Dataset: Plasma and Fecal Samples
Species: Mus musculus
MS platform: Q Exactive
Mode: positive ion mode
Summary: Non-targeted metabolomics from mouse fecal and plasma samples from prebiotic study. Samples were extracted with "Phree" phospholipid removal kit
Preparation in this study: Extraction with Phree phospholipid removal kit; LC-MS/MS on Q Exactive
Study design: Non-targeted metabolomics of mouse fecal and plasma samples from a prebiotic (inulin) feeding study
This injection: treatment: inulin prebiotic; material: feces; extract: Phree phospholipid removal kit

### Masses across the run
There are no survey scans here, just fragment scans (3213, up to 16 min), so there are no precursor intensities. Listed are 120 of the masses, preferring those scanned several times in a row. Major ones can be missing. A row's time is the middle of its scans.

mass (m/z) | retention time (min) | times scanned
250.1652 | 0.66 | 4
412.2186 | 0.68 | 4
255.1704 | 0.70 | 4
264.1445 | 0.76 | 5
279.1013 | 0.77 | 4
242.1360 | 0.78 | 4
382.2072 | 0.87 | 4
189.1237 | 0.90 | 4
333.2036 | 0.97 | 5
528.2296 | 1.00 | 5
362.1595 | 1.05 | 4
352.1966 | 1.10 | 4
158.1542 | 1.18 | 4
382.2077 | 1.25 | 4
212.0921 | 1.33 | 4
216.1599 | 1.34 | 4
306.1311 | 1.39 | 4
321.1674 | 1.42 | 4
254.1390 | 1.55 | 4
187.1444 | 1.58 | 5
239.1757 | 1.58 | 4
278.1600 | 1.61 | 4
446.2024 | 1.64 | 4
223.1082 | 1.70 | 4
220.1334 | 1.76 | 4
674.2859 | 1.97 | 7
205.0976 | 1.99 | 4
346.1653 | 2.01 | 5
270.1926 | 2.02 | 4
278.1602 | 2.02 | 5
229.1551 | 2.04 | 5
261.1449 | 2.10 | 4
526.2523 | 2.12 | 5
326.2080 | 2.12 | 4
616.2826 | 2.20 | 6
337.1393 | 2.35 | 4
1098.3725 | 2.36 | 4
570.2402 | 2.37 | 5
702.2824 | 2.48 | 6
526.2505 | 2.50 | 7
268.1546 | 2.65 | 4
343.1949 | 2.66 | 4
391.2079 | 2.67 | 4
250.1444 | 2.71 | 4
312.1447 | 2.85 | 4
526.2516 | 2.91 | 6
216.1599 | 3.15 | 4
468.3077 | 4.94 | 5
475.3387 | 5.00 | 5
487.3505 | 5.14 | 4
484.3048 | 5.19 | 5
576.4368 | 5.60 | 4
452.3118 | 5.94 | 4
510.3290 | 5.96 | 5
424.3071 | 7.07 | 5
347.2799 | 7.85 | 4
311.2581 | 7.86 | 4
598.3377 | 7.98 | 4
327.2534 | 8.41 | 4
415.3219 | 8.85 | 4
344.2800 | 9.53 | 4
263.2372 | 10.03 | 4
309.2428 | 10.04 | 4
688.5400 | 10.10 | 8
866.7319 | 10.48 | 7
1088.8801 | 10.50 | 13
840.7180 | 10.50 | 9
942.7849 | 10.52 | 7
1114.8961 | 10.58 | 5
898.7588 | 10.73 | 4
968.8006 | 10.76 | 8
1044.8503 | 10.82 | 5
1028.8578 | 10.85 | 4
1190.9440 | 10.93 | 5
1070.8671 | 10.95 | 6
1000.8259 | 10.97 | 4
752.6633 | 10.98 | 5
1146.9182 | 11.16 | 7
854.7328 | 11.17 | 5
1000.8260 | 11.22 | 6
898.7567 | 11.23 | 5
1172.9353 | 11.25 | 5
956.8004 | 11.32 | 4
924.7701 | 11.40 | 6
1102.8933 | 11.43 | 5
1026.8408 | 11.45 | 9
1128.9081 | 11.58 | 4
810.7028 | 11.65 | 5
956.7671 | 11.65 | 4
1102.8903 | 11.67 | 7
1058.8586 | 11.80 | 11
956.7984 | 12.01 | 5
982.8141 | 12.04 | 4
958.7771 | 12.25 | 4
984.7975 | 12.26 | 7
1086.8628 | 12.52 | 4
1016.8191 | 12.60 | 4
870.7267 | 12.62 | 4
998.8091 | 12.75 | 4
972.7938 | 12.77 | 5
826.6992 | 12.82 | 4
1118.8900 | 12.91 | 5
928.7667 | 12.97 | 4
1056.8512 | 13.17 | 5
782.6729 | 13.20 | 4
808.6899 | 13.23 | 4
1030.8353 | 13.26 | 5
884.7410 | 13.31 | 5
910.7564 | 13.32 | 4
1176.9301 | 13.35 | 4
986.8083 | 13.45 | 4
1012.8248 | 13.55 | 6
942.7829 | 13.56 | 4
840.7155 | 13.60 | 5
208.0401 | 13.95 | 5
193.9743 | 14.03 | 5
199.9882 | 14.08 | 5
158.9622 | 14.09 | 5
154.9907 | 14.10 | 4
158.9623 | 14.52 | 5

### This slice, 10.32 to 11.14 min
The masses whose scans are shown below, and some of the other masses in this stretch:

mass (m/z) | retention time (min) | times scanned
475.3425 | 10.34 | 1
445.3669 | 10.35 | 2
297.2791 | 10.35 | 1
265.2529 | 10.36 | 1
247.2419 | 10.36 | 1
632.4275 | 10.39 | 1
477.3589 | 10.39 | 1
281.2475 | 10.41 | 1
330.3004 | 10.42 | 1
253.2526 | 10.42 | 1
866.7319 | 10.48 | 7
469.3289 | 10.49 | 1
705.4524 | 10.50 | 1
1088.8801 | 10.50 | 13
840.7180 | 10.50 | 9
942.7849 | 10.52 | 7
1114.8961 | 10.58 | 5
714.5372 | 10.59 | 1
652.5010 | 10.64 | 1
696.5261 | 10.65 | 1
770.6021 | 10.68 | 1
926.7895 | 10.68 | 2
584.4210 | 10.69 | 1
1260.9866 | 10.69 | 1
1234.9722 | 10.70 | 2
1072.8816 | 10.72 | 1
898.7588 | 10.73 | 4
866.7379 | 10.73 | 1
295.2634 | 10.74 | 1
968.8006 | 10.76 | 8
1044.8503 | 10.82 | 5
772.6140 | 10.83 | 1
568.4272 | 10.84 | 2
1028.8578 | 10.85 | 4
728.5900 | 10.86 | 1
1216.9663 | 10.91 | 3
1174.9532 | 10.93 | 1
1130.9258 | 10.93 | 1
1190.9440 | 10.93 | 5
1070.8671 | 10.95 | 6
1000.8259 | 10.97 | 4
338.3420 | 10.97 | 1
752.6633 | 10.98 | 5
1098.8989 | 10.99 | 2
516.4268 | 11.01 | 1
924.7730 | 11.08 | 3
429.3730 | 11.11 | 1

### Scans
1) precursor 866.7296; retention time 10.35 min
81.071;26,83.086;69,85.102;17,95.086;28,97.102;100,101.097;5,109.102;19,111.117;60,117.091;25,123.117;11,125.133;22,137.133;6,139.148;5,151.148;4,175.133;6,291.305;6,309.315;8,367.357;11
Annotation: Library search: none. No formula scored well. By mass alone: 111.117 C8H15+, 97.102 C7H13+, 95.086 C7H11+, 83.086 C6H11+, 81.071 C6H9+.

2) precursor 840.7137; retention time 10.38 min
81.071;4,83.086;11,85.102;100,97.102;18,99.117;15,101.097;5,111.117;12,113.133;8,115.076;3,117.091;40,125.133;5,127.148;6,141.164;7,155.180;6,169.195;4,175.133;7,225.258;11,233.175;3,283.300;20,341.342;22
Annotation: Likely formula C46H94O11 ([M+NH4]+, ion C46H98NO11+). Confidence 0.89.
Possible structures for C46H94O11 [M+NH4]+ (probability):
- CCCCCCCCCCCCCCCCOCC(C)OCC(C)OCC(C)OCC(C)OCC(C)OCC(C)OCC(C)OCC(C)OCC(C)OCC(C)O (in silico): 0.20
- none of these: 0.80

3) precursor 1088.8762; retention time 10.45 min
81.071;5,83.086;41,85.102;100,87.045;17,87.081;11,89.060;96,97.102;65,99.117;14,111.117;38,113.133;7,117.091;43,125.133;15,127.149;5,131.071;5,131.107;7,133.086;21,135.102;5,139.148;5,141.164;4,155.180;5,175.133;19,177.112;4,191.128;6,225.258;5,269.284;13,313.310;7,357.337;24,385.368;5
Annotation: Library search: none. No formula scored well. By mass alone: 117.091 C6H13O2+, 97.102 C7H13+, 89.060 C4H9O2+, 85.102 C6H13+, 83.086 C6H11+. Commonly read as 89.060 (polyethylene glycol unit), though other structures fit.

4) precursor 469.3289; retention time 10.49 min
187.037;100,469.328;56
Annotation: Tentative composition C28H46NaO4+. This ion alone may not settle the call. Confidence 0.50.

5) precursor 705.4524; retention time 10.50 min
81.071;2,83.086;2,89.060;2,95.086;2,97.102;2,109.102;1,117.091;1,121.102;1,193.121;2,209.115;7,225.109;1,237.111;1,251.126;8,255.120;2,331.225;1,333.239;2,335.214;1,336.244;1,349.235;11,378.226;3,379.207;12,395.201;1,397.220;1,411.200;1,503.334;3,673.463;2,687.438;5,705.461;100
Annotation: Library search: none. No formula scored well. By mass alone: 97.102 C7H13+, 95.086 C7H11+, 89.060 C4H9O2+, 83.086 C6H11+, 81.071 C6H9+.

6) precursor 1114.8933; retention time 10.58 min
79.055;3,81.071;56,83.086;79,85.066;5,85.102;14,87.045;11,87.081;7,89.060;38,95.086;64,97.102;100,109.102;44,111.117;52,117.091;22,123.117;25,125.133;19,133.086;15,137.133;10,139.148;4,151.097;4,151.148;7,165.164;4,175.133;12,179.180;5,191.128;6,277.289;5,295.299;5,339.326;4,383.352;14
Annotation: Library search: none. No formula scored well. By mass alone: 111.117 C8H15+, 97.102 C7H13+, 95.086 C7H11+, 83.086 C6H11+, 81.071 C6H9+.

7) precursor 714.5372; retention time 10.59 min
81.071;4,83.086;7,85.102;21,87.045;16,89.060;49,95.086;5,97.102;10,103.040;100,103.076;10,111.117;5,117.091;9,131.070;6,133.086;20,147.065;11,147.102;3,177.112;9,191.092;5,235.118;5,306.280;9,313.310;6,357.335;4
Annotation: [M+NH4]+ of C36H72O12; a weak lead is CCCCCCCCCCCCCCCCOCCOCCOCCOCCOCCOCCOCCOCCOCCOCC(=O)O or something close to it. Confidence 0.52.

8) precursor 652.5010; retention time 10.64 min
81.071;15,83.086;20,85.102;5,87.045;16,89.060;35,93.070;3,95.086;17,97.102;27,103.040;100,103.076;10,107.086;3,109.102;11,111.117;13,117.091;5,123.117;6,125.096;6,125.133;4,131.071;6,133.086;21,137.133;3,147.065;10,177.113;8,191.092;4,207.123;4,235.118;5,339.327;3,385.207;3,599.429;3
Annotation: Likely formula C34H66O10 ([M+NH4]+, ion C34H70NO10+). Confidence 0.86. Likely class: Carboxylic acids and derivatives.
Possible structures for C34H66O10 [M+NH4]+ (probability):
- CCCCCCCCC=CCCCCCCCCOCCOCCOCCOCCOCCOCCOCCOCC(=O)O (in silico): 0.21
- none of these: 0.79

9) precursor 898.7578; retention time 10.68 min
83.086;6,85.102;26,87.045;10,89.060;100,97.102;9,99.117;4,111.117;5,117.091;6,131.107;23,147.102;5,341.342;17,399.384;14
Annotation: Tentative composition C49H104NO12+. Confidence 0.62.

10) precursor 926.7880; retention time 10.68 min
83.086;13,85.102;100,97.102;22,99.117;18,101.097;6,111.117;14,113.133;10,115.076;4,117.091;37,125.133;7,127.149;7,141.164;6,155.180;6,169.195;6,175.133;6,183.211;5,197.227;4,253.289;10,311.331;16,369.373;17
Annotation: Tentative composition C51H108NO12+. Confidence 0.62.
Possible structures for C51H104O12 [M+NH4]+ (probability):
- CCCCCCCCCCCCCCCCCCOCC(C)OCC(C)OCC(C)OCC(C)OCC(C)OCC(C)OCC(C)OCC(C)OCC(C)OCC(C)OCC(C)O (in silico): 0.16
- none of these: 0.84

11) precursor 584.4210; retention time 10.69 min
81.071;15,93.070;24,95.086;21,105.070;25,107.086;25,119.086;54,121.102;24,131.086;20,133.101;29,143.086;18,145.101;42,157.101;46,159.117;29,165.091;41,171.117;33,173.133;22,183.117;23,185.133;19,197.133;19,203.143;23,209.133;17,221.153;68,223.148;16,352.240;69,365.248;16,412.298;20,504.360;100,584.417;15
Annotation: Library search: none. Candidate ion formulas, none certain: C38H54N3O2+ 0.13. By mass alone: 171.117 C13H15+, 159.117 C12H15+, 157.101 C12H13+, 145.101 C11H13+, 119.086 C9H11+.

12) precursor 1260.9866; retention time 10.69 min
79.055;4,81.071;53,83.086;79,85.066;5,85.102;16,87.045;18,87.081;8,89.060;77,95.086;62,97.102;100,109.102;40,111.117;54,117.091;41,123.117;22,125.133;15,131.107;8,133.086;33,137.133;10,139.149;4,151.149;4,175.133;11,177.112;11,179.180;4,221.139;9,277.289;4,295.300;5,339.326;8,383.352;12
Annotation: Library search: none. No formula scored well. By mass alone: 111.117 C8H15+, 97.102 C7H13+, 95.086 C7H11+, 89.060 C4H9O2+, 83.086 C6H11+. Commonly read as 89.060 (polyethylene glycol unit), though other structures fit.

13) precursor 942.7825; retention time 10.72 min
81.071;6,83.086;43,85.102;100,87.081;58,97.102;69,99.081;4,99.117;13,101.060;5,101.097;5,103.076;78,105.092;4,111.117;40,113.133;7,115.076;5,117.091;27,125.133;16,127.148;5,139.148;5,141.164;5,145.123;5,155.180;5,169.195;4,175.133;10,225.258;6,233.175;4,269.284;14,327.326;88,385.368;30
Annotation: Tentative composition C51H108NO13+. Confidence 0.62.

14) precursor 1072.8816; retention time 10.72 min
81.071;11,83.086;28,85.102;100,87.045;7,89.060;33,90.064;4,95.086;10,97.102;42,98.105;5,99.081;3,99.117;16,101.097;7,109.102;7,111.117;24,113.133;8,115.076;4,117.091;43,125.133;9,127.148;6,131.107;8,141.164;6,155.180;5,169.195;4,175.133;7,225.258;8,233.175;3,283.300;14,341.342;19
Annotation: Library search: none. No formula scored well. By mass alone: 117.091 C6H13O2+, 97.102 C7H13+, 89.060 C4H9O2+, 85.102 C6H13+, 83.086 C6H11+. Commonly read as 89.060 (polyethylene glycol unit), though other structures fit.

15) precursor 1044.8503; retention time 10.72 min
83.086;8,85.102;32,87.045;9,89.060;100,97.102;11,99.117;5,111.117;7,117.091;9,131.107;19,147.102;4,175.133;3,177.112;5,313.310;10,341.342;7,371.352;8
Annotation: Tentative composition C56H118NO15+. Confidence 0.59.

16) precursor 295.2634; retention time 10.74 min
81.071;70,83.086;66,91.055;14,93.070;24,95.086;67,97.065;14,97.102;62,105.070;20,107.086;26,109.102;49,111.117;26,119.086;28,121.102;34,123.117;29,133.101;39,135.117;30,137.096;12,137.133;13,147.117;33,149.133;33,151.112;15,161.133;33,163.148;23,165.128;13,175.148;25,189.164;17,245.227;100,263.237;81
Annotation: A weak lead: FA 18:1;O methyl ester, C19H36O3, [M+H-H2O]+. Confidence 0.64.

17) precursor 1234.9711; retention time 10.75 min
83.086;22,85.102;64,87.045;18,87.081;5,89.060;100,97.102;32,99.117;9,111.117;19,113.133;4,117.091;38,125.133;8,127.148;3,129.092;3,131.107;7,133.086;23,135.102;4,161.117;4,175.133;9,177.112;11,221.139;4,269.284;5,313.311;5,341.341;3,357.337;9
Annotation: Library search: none. No formula scored well. By mass alone: 133.086 C6H13O3+, 117.091 C6H13O2+, 97.102 C7H13+, 89.060 C4H9O2+, 85.102 C6H13+. Commonly read as 133.086 (polyethylene glycol unit), 89.060 (polyethylene glycol unit), though other structures fit.

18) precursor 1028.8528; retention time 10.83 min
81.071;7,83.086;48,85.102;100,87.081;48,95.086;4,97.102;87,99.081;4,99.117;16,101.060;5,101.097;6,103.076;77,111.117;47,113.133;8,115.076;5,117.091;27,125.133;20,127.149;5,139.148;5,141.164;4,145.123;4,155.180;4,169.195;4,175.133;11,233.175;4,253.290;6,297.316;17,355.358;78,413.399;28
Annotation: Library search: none. No formula scored well. By mass alone: 103.076 C5H11O2+, 97.102 C7H13+, 87.081 C5H11O+, 85.102 C6H13+, 83.086 C6H11+.

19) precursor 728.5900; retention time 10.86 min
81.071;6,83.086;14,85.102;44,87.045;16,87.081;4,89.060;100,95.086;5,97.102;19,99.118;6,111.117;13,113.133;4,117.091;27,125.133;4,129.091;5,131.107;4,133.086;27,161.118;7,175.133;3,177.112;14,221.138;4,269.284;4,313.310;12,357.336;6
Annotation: [M+NH4]+ of C38H78O11; a weak lead is CCCCCCCCCCCCCCCCCCOCCOCCOCCOCCOCCOCCOCCOCCOCCOCCO or something close to it. Confidence 0.50. Likely class: Organooxygen compounds.

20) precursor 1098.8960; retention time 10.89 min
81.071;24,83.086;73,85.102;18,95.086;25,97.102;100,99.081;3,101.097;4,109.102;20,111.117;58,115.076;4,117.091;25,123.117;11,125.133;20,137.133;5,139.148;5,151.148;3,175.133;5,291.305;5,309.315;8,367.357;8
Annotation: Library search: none. No formula scored well. By mass alone: 117.091 C6H13O2+, 111.117 C8H15+, 97.102 C7H13+, 95.086 C7H11+, 83.086 C6H11+.

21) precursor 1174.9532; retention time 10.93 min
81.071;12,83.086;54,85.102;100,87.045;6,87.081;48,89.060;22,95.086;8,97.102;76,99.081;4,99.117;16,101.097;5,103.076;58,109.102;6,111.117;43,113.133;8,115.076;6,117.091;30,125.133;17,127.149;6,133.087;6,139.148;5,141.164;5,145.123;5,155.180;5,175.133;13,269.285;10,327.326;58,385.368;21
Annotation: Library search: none. No formula scored well. By mass alone: 103.076 C5H11O2+, 97.102 C7H13+, 87.081 C5H11O+, 85.102 C6H13+, 83.086 C6H11+.

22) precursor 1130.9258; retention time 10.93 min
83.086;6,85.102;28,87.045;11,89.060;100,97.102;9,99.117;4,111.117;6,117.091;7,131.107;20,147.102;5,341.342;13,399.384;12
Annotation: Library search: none. No formula scored well. By mass alone: 131.107 C7H15O2+, 97.102 C7H13+, 89.060 C4H9O2+, 87.045 C4H7O2+, 85.102 C6H13+. Commonly read as 89.060 (polyethylene glycol unit), though other structures fit.

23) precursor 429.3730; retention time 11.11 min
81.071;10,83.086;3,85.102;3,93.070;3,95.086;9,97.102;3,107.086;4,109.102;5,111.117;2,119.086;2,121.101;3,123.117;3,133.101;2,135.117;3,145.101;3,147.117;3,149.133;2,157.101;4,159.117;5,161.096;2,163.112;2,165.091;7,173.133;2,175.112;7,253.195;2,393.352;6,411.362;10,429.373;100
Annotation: [M+H]+ of C29H48O2; a weak lead is CCC(CCC(C)C1CCC2C3C(=O)C=C4CC(O)CCC4(C)C3CCC12C)C(C)C or something close to it. Confidence 0.51. Likely class: Steroids and steroid derivatives.
Possible structures for C29H48O2 [M+H]+ (probability):
- CCC(CCC(C)C1CCC2C3C(=O)C=C4CC(O)CCC4(C)C3CCC12C)C(C)C: 0.36
- Stigmastane-3,6-dione, CCC(CCC(C)C1CCC2C3CC(=O)C4CC(=O)CCC4(C)C3CCC12C)C(C)C: 0.05
- CCC(CCC(C)C1CCC2C3C(C=O)=C4CC(O)CCC4(C)C3CCC12C)C(C)C: 0.05
- CCC(CCC(C)C1CCC2C3C(=O)C(=O)C4CCCCC4(C)C3CCC12C)C(C)C: 0.04
- CC(C)C(CCO)CCC(C)C1CCC2C3C(=O)C=C4CCCCC4(C)C3CCC12C: 0.03
- none of these: 0.47

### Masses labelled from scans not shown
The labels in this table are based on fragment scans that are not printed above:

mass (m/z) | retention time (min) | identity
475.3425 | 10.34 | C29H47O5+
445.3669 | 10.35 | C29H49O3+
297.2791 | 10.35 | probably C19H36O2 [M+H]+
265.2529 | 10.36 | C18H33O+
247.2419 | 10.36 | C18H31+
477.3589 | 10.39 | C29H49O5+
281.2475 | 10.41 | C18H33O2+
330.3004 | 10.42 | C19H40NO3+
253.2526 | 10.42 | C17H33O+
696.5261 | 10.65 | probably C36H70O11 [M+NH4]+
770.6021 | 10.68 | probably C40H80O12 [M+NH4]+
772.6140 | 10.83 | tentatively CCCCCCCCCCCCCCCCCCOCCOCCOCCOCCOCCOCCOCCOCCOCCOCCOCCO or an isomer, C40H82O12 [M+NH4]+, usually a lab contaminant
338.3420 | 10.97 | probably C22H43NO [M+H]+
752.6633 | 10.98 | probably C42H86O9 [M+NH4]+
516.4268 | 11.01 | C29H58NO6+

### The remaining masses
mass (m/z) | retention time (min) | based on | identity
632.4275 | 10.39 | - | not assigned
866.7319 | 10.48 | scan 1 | not assigned
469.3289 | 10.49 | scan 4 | tentatively C28H46NaO4+
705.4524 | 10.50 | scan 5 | not assigned
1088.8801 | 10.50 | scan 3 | not assigned
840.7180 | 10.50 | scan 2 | probably C46H94O11 [M+NH4]+
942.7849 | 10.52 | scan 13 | tentatively C51H108NO13+
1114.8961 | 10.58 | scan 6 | not assigned
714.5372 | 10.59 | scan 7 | tentatively CCCCCCCCCCCCCCCCOCCOCCOCCOCCOCCOCCOCCOCCOCCOCC(=O)O or an isomer, C36H72O12 [M+NH4]+, usually a lab contaminant
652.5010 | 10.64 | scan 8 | probably C34H66O10 [M+NH4]+
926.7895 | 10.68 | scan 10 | tentatively C51H108NO12+
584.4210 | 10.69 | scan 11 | not assigned
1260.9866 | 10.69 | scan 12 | not assigned
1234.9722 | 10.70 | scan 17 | not assigned
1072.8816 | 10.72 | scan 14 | not assigned
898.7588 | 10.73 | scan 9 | tentatively C49H104NO12+
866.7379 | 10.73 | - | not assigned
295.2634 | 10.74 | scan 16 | tentatively FA 18:1;O methyl ester, C19H36O3 [M+H-H2O]+
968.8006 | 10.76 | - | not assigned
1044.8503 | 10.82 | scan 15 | tentatively C56H118NO15+
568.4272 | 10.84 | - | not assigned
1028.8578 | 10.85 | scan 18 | not assigned
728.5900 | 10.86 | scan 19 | tentatively CCCCCCCCCCCCCCCCCCOCCOCCOCCOCCOCCOCCOCCOCCOCCOCCO or an isomer, C38H78O11 [M+NH4]+, usually a lab contaminant
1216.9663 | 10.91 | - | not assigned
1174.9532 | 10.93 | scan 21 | not assigned
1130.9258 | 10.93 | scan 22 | not assigned
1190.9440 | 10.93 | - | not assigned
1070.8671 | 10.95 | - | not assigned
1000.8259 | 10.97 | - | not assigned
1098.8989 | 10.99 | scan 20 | not assigned
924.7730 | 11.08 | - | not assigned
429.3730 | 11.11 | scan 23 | tentatively CCC(CCC(C)C1CCC2C3C(=O)C=C4CC(O)CCC4(C)C3CCC12C)C(C)C or an isomer, C29H48O2 [M+H]+